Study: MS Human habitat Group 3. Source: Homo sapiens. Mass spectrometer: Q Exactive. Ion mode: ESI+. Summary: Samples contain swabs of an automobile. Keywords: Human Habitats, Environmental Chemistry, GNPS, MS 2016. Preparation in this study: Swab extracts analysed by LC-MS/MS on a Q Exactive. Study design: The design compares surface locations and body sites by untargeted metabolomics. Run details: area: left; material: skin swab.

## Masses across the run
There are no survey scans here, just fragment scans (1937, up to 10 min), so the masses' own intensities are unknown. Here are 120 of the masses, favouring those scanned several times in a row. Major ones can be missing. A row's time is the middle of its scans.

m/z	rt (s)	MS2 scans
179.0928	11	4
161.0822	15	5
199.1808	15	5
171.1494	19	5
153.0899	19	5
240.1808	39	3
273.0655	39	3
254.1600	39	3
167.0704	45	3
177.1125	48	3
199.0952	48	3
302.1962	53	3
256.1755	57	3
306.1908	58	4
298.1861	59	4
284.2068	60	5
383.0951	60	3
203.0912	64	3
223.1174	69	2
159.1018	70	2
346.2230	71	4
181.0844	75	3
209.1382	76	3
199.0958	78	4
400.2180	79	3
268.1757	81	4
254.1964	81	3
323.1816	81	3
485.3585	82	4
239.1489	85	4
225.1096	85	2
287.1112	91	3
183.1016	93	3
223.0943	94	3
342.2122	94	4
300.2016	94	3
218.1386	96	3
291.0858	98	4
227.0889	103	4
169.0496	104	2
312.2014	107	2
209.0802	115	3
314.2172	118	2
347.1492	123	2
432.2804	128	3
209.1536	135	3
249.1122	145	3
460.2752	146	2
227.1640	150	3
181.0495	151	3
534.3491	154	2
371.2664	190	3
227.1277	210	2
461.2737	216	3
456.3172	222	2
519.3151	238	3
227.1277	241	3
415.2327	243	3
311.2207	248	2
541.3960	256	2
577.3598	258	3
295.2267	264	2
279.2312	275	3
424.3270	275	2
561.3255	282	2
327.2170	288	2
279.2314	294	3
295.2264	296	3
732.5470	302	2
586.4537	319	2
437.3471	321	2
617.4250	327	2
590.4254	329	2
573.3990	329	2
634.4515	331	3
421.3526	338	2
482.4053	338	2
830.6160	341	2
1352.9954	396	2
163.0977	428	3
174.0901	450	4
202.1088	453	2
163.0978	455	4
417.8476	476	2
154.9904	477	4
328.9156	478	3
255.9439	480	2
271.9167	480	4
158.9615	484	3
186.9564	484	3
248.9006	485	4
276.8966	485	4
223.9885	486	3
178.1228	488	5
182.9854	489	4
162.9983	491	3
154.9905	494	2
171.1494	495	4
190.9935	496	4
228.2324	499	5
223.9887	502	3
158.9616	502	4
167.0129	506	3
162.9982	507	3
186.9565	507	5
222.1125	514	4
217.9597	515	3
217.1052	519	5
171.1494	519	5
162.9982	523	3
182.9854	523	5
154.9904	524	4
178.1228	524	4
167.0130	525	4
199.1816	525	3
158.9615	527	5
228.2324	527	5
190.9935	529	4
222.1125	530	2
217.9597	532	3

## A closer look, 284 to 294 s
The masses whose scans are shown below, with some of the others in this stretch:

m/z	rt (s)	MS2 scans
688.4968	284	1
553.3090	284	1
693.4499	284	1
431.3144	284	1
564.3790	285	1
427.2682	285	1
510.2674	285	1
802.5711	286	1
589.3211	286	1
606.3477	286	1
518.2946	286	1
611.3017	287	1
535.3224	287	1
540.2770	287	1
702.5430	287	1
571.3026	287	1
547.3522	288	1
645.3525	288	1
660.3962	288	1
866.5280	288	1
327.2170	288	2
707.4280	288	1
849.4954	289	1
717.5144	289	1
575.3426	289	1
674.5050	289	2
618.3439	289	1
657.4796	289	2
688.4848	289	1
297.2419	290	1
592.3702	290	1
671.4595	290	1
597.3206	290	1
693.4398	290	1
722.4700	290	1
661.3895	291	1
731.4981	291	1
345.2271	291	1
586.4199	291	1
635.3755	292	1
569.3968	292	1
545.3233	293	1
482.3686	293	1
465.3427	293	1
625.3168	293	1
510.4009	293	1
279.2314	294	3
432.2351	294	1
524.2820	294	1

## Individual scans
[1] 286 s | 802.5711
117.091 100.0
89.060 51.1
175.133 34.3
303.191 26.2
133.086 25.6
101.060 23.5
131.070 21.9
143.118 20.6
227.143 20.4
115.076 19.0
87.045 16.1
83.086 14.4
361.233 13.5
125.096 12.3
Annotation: Small ions: 131.070 C6H11O3+, 117.091 C6H13O2+, 115.076 C6H11O2+, 101.060 C5H9O2+, 89.060 C4H9O2+. No formula scored well. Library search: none.

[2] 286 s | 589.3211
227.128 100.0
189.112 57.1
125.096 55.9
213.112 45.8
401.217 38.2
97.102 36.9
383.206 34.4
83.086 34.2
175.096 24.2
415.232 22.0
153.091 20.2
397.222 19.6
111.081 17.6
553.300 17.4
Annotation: Losses from the precursor: 2 H2O to 553.300. Assigned ions: 227.128 C12H19O4+, 213.112 C11H17O4+, 189.112 C9H17O4+, 125.096 C8H13O+. Best ion formula, uncertain: C29H49O12+.

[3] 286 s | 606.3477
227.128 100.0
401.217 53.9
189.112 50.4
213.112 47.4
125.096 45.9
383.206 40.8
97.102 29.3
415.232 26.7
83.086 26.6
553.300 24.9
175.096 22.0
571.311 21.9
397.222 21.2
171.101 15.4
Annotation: Losses from the precursor: H2O + NH3 to 571.311. Fragments: 401.217 C20H33O8+, 227.128 C12H19O4+. Best ion formula, uncertain: C29H52NO12+.

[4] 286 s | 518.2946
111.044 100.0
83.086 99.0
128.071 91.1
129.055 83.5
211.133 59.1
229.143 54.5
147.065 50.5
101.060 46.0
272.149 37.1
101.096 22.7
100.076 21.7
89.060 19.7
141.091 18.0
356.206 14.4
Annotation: Best ion formula, uncertain: C25H44NO10+. This spectrum alone may not be enough to confirm it. Estimated probability 0.51.

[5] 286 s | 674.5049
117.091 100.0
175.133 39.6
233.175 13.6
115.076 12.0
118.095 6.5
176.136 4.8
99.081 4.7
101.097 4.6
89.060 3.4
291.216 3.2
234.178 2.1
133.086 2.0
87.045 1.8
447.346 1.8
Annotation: Peaks explained: 233.175 C12H25O4+, 175.133 C9H19O3+, 117.091 C6H13O2+. Likely PPG (11), CC(O)COC(C)COC(C)COC(C)COC(C)COC(C)COC(C)COC(C)COC(C)COC(C)COC(C)CO (C33H68O12, [M+NH4]+). Estimated probability 0.71. Likely class: Organooxygen compounds.
Candidates for C33H68O12 [M+NH4]+, with the chance of each: PPG (11), CC(O)COC(C)COC(C)COC(C)COC(C)COC(C)COC(C)COC(C)COC(C)COC(C)COC(C)CO (71%) | other (29%)

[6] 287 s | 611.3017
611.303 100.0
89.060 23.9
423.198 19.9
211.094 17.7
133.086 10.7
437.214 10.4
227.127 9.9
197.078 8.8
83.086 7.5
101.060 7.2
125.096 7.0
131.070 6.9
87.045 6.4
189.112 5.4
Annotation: Peaks explained: 437.214 C21H34NaO8+, 423.198 C20H32NaO8+, 211.094 C9H16NaO4+, 89.060 C4H9O2+. Best ion formula, uncertain: C29H48NaO12+.

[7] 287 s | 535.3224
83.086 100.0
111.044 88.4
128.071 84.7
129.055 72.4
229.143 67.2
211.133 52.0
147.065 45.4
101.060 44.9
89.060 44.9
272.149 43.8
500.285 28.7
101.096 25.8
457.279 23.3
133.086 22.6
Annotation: Losses from the precursor: H2O + NH3 to 500.285. Tentative formulas, best first: C25H47N2O10+ 0.54. Assuming C25H47N2O10+: fragments: 229.143 C12H21O4+, 211.133 C12H19O3+, 129.055 C6H9O3+, 128.071 C6H10NO2+, 111.044 C6H7O2+, 83.086 C6H11+. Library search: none.

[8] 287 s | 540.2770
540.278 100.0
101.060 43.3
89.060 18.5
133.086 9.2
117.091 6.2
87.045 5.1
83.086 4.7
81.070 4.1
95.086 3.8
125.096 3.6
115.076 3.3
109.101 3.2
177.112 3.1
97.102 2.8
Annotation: Small ions: 117.091 C6H13O2+, 101.060 C5H9O2+, 89.060 C4H9O2+, 87.045 C4H7O2+, 83.086 C6H11+. No formula scored well. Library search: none.

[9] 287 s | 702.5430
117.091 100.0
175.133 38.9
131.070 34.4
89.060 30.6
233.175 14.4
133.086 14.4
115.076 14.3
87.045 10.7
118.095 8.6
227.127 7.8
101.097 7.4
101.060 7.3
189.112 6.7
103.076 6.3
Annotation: Small ions: 131.070 C6H11O3+, 117.091 C6H13O2+, 115.076 C6H11O2+, 89.060 C4H9O2+, 87.045 C4H7O2+. No formula scored well. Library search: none.

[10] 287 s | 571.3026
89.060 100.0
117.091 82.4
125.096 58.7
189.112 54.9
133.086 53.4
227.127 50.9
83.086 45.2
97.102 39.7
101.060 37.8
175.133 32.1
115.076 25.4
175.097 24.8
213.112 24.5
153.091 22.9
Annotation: Small ions: 125.096 C8H13O+, 117.091 C6H13O2+, 97.102 C7H13+, 89.060 C4H9O2+, 83.086 C6H11+. Tentative formulas, best first: C29H48O9P+ 0.35; C31H43N2O8+ 0.11. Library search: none.

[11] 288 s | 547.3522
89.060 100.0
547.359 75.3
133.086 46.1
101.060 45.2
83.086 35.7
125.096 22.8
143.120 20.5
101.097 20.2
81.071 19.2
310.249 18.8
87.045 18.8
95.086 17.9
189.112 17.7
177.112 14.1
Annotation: Small ions: 125.096 C8H13O+, 101.097 C6H13O+, 101.060 C5H9O2+, 89.060 C4H9O2+, 83.086 C6H11+. No formula scored well. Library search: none.

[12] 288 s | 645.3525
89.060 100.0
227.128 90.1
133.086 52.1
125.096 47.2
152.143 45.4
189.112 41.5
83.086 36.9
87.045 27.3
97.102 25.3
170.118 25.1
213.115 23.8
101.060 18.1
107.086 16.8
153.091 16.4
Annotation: Small ions: 152.143 C10H18N+, 125.096 C8H13O+, 89.060 C4H9O2+, 87.045 C4H7O2+, 83.086 C6H11+. No formula scored well. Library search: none.

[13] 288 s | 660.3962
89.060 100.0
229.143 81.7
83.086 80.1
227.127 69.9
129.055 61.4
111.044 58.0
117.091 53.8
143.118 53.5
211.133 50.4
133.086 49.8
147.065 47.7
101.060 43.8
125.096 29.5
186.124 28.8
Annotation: Best ion formula, uncertain: C33H58NO12+. This spectrum alone may not be enough to confirm it. Estimated probability 0.60.

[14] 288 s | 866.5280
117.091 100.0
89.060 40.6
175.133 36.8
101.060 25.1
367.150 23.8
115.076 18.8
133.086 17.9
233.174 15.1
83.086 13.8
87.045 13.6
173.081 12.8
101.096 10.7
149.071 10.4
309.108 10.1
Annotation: Small ions: 117.091 C6H13O2+, 115.076 C6H11O2+, 101.060 C5H9O2+, 89.060 C4H9O2+, 83.086 C6H11+. No formula scored well. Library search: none.

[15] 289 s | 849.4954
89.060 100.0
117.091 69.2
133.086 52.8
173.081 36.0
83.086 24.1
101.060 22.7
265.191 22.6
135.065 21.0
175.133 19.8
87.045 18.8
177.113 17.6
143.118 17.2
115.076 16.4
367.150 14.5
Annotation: Small ions: 135.065 C5H11O4+, 117.091 C6H13O2+, 101.060 C5H9O2+, 89.060 C4H9O2+, 83.086 C6H11+. No formula scored well. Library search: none.

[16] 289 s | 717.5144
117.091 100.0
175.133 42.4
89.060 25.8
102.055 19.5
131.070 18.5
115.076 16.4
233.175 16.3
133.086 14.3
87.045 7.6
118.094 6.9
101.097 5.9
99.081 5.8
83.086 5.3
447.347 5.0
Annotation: Small ions: 131.070 C6H11O3+, 117.091 C6H13O2+, 115.076 C6H11O2+, 102.055 C4H8NO2+, 89.060 C4H9O2+. No formula scored well. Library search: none.

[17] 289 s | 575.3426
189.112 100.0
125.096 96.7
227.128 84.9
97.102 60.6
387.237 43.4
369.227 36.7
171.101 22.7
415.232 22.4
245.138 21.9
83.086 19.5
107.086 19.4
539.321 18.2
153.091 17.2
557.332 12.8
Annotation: Losses from the precursor: H2O to 557.332, 2 H2O to 539.321. Assigned ions: 189.112 C9H17O4+, 125.096 C8H13O+. Best ion formula, uncertain: C29H51O11+.

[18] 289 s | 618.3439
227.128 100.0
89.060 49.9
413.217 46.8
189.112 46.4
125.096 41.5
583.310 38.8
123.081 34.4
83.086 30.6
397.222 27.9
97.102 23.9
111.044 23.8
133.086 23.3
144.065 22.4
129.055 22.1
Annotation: Small ions: 125.096 C8H13O+, 123.081 C8H11O+, 97.102 C7H13+, 89.060 C4H9O2+, 83.086 C6H11+. No formula scored well. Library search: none.

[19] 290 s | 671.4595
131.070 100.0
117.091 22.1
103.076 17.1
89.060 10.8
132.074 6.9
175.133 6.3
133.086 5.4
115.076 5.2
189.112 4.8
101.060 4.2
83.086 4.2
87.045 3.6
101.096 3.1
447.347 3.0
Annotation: Best ion formula, uncertain: C33H67O13+. This ion alone may not settle the call. Estimated probability 0.66.

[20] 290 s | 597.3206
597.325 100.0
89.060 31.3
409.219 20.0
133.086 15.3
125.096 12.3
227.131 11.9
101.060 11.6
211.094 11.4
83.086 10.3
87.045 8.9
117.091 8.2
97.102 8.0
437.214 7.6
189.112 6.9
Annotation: Small ions: 125.096 C8H13O+, 101.060 C5H9O2+, 89.060 C4H9O2+, 87.045 C4H7O2+, 83.086 C6H11+. No formula scored well. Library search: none.

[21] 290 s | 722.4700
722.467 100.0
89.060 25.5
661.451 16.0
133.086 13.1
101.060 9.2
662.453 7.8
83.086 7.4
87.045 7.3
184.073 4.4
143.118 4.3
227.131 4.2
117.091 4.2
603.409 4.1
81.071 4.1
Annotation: Small ions: 143.118 C7H15N2O+, 101.060 C5H9O2+, 89.060 C4H9O2+, 87.045 C4H7O2+, 83.086 C6H11+. No formula scored well. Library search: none.

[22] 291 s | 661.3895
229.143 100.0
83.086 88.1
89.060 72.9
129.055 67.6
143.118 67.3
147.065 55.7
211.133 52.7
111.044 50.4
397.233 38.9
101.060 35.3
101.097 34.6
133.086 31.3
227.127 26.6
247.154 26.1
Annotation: Best ion formula, uncertain: C32H57N2O12+. This ion alone may not settle the call. Estimated probability 0.55.

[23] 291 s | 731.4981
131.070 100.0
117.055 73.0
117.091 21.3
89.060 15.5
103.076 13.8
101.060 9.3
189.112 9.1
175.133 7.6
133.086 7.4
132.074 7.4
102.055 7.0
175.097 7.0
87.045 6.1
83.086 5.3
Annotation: Small ions: 131.070 C6H11O3+, 117.091 C6H13O2+, 117.055 C5H9O3+, 103.076 C5H11O2+, 89.060 C4H9O2+. No formula scored well. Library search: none.

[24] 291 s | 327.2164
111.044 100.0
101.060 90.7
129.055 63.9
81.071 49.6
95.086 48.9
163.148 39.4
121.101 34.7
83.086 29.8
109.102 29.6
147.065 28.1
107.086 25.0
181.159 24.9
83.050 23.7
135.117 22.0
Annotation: Losses from the precursor: C6H10O4 to 181.159. Assigned ions: 129.055 C6H9O3+, 111.044 C6H7O2+, 101.060 C5H9O2+. Best ion formula, uncertain: C18H31O5+. Estimated probability 0.85.

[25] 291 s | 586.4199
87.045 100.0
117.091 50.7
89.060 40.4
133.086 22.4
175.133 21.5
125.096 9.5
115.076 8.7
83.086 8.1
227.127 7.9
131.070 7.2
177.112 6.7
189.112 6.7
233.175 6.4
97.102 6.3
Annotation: Small ions: 125.096 C8H13O+, 117.091 C6H13O2+, 115.076 C6H11O2+, 89.060 C4H9O2+, 87.045 C4H7O2+. No formula scored well. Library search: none.

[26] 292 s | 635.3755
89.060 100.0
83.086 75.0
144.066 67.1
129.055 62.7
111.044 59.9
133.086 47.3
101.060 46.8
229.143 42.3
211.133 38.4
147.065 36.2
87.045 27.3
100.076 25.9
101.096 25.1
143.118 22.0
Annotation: Best ion formula, uncertain: C35H51N6O3S+. This spectrum alone may not be enough to confirm it. Estimated probability 0.65.
Candidates for C35H50N6O3S [M+H]+, with the chance of each: CC(C)c1nc(CN(C)C(=O)NC(CCN2CCOCC2)C(=O)NC(CCC(N)Cc2ccccc2)Cc2ccccc2)cs1 (47%) | other (53%)

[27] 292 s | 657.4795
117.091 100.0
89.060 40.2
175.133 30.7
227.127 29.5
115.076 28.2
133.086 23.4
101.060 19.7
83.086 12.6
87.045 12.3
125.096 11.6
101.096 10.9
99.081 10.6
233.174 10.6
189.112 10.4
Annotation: Elutes with scan 5, and the two masses fit one molecule, C33H68O12, as [M+NH4]+ there and [M+H]+ here. Likely PPG (11), CC(O)COC(C)COC(C)COC(C)COC(C)COC(C)COC(C)COC(C)COC(C)COC(C)COC(C)CO (C33H68O12, [M+H]+). A better scan would help confirm this. Estimated probability 0.76.
Candidates for C33H68O12 [M+H]+, with the chance of each: PPG (11), CC(O)COC(C)COC(C)COC(C)COC(C)COC(C)COC(C)COC(C)COC(C)COC(C)COC(C)CO (76%) | other (24%)

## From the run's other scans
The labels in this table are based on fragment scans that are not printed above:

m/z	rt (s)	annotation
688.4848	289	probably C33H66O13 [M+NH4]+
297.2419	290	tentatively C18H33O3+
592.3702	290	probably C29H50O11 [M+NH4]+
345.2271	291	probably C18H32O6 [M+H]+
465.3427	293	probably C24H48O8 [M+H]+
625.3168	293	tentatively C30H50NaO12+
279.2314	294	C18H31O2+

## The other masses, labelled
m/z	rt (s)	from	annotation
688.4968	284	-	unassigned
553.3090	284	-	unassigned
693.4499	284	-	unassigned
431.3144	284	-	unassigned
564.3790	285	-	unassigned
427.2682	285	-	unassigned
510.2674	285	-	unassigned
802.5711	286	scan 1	unassigned
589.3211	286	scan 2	tentatively C29H49O12+
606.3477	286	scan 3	tentatively C29H52NO12+
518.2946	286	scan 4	tentatively C25H44NO10+
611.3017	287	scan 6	tentatively C29H48NaO12+
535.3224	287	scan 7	unassigned
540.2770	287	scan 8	unassigned
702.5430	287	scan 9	unassigned
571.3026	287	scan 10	unassigned
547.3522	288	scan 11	unassigned
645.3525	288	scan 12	unassigned
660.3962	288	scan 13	tentatively C33H58NO12+
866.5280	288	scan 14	unassigned
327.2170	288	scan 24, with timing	probably [M+H-H2O]+ of the molecule that gives 345.2271 (C18H32O6)
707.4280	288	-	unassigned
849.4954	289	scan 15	unassigned
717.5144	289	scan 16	unassigned
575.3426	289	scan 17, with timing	probably [M+H]+ of the molecule that gives 592.3702 (C29H50O11)
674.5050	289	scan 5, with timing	probably [M+NH4]+ of the molecule that gives 657.4796 (likely PPG (11)), usually a lab contaminant
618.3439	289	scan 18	unassigned
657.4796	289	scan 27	likely PPG (11), C33H68O12 [M+H]+, usually a lab contaminant
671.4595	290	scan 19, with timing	probably [M+H]+ of the molecule that gives 688.4848 (C33H66O13)
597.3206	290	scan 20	unassigned
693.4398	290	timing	probably [M+Na]+ of the molecule that gives 688.4848 (C33H66O13)
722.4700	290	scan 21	unassigned
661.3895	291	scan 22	tentatively C32H57N2O12+
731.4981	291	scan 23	unassigned
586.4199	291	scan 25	unassigned
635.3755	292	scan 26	tentatively C35H51N6O3S+
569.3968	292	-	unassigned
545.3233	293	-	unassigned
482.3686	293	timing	probably [M+NH4]+ of the molecule that gives 465.3427 (C24H48O8)
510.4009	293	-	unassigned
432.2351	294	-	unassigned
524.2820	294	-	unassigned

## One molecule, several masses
- At 289 s, 2 masses probably come from one molecule, likely PPG (11) (C33H68O12), usually a lab contaminant: 657.4796 [M+H]+ and 674.5050 [M+NH4]+.
- At 289 s, 3 masses probably come from one molecule, C33H66O13: 688.4848 [M+NH4]+, 671.4595 [M+H]+ and 693.4398 [M+Na]+.
- At 290 s, 2 masses probably come from one molecule, C29H50O11: 592.3702 [M+NH4]+ and 575.3426 [M+H]+.
- At 291 s, 2 masses probably come from one molecule, C18H32O6: 345.2271 [M+H]+ and 327.2170 [M+H-H2O]+.
- At 293 s, 2 masses probably come from one molecule, C24H48O8: 465.3427 [M+H]+ and 482.3686 [M+NH4]+.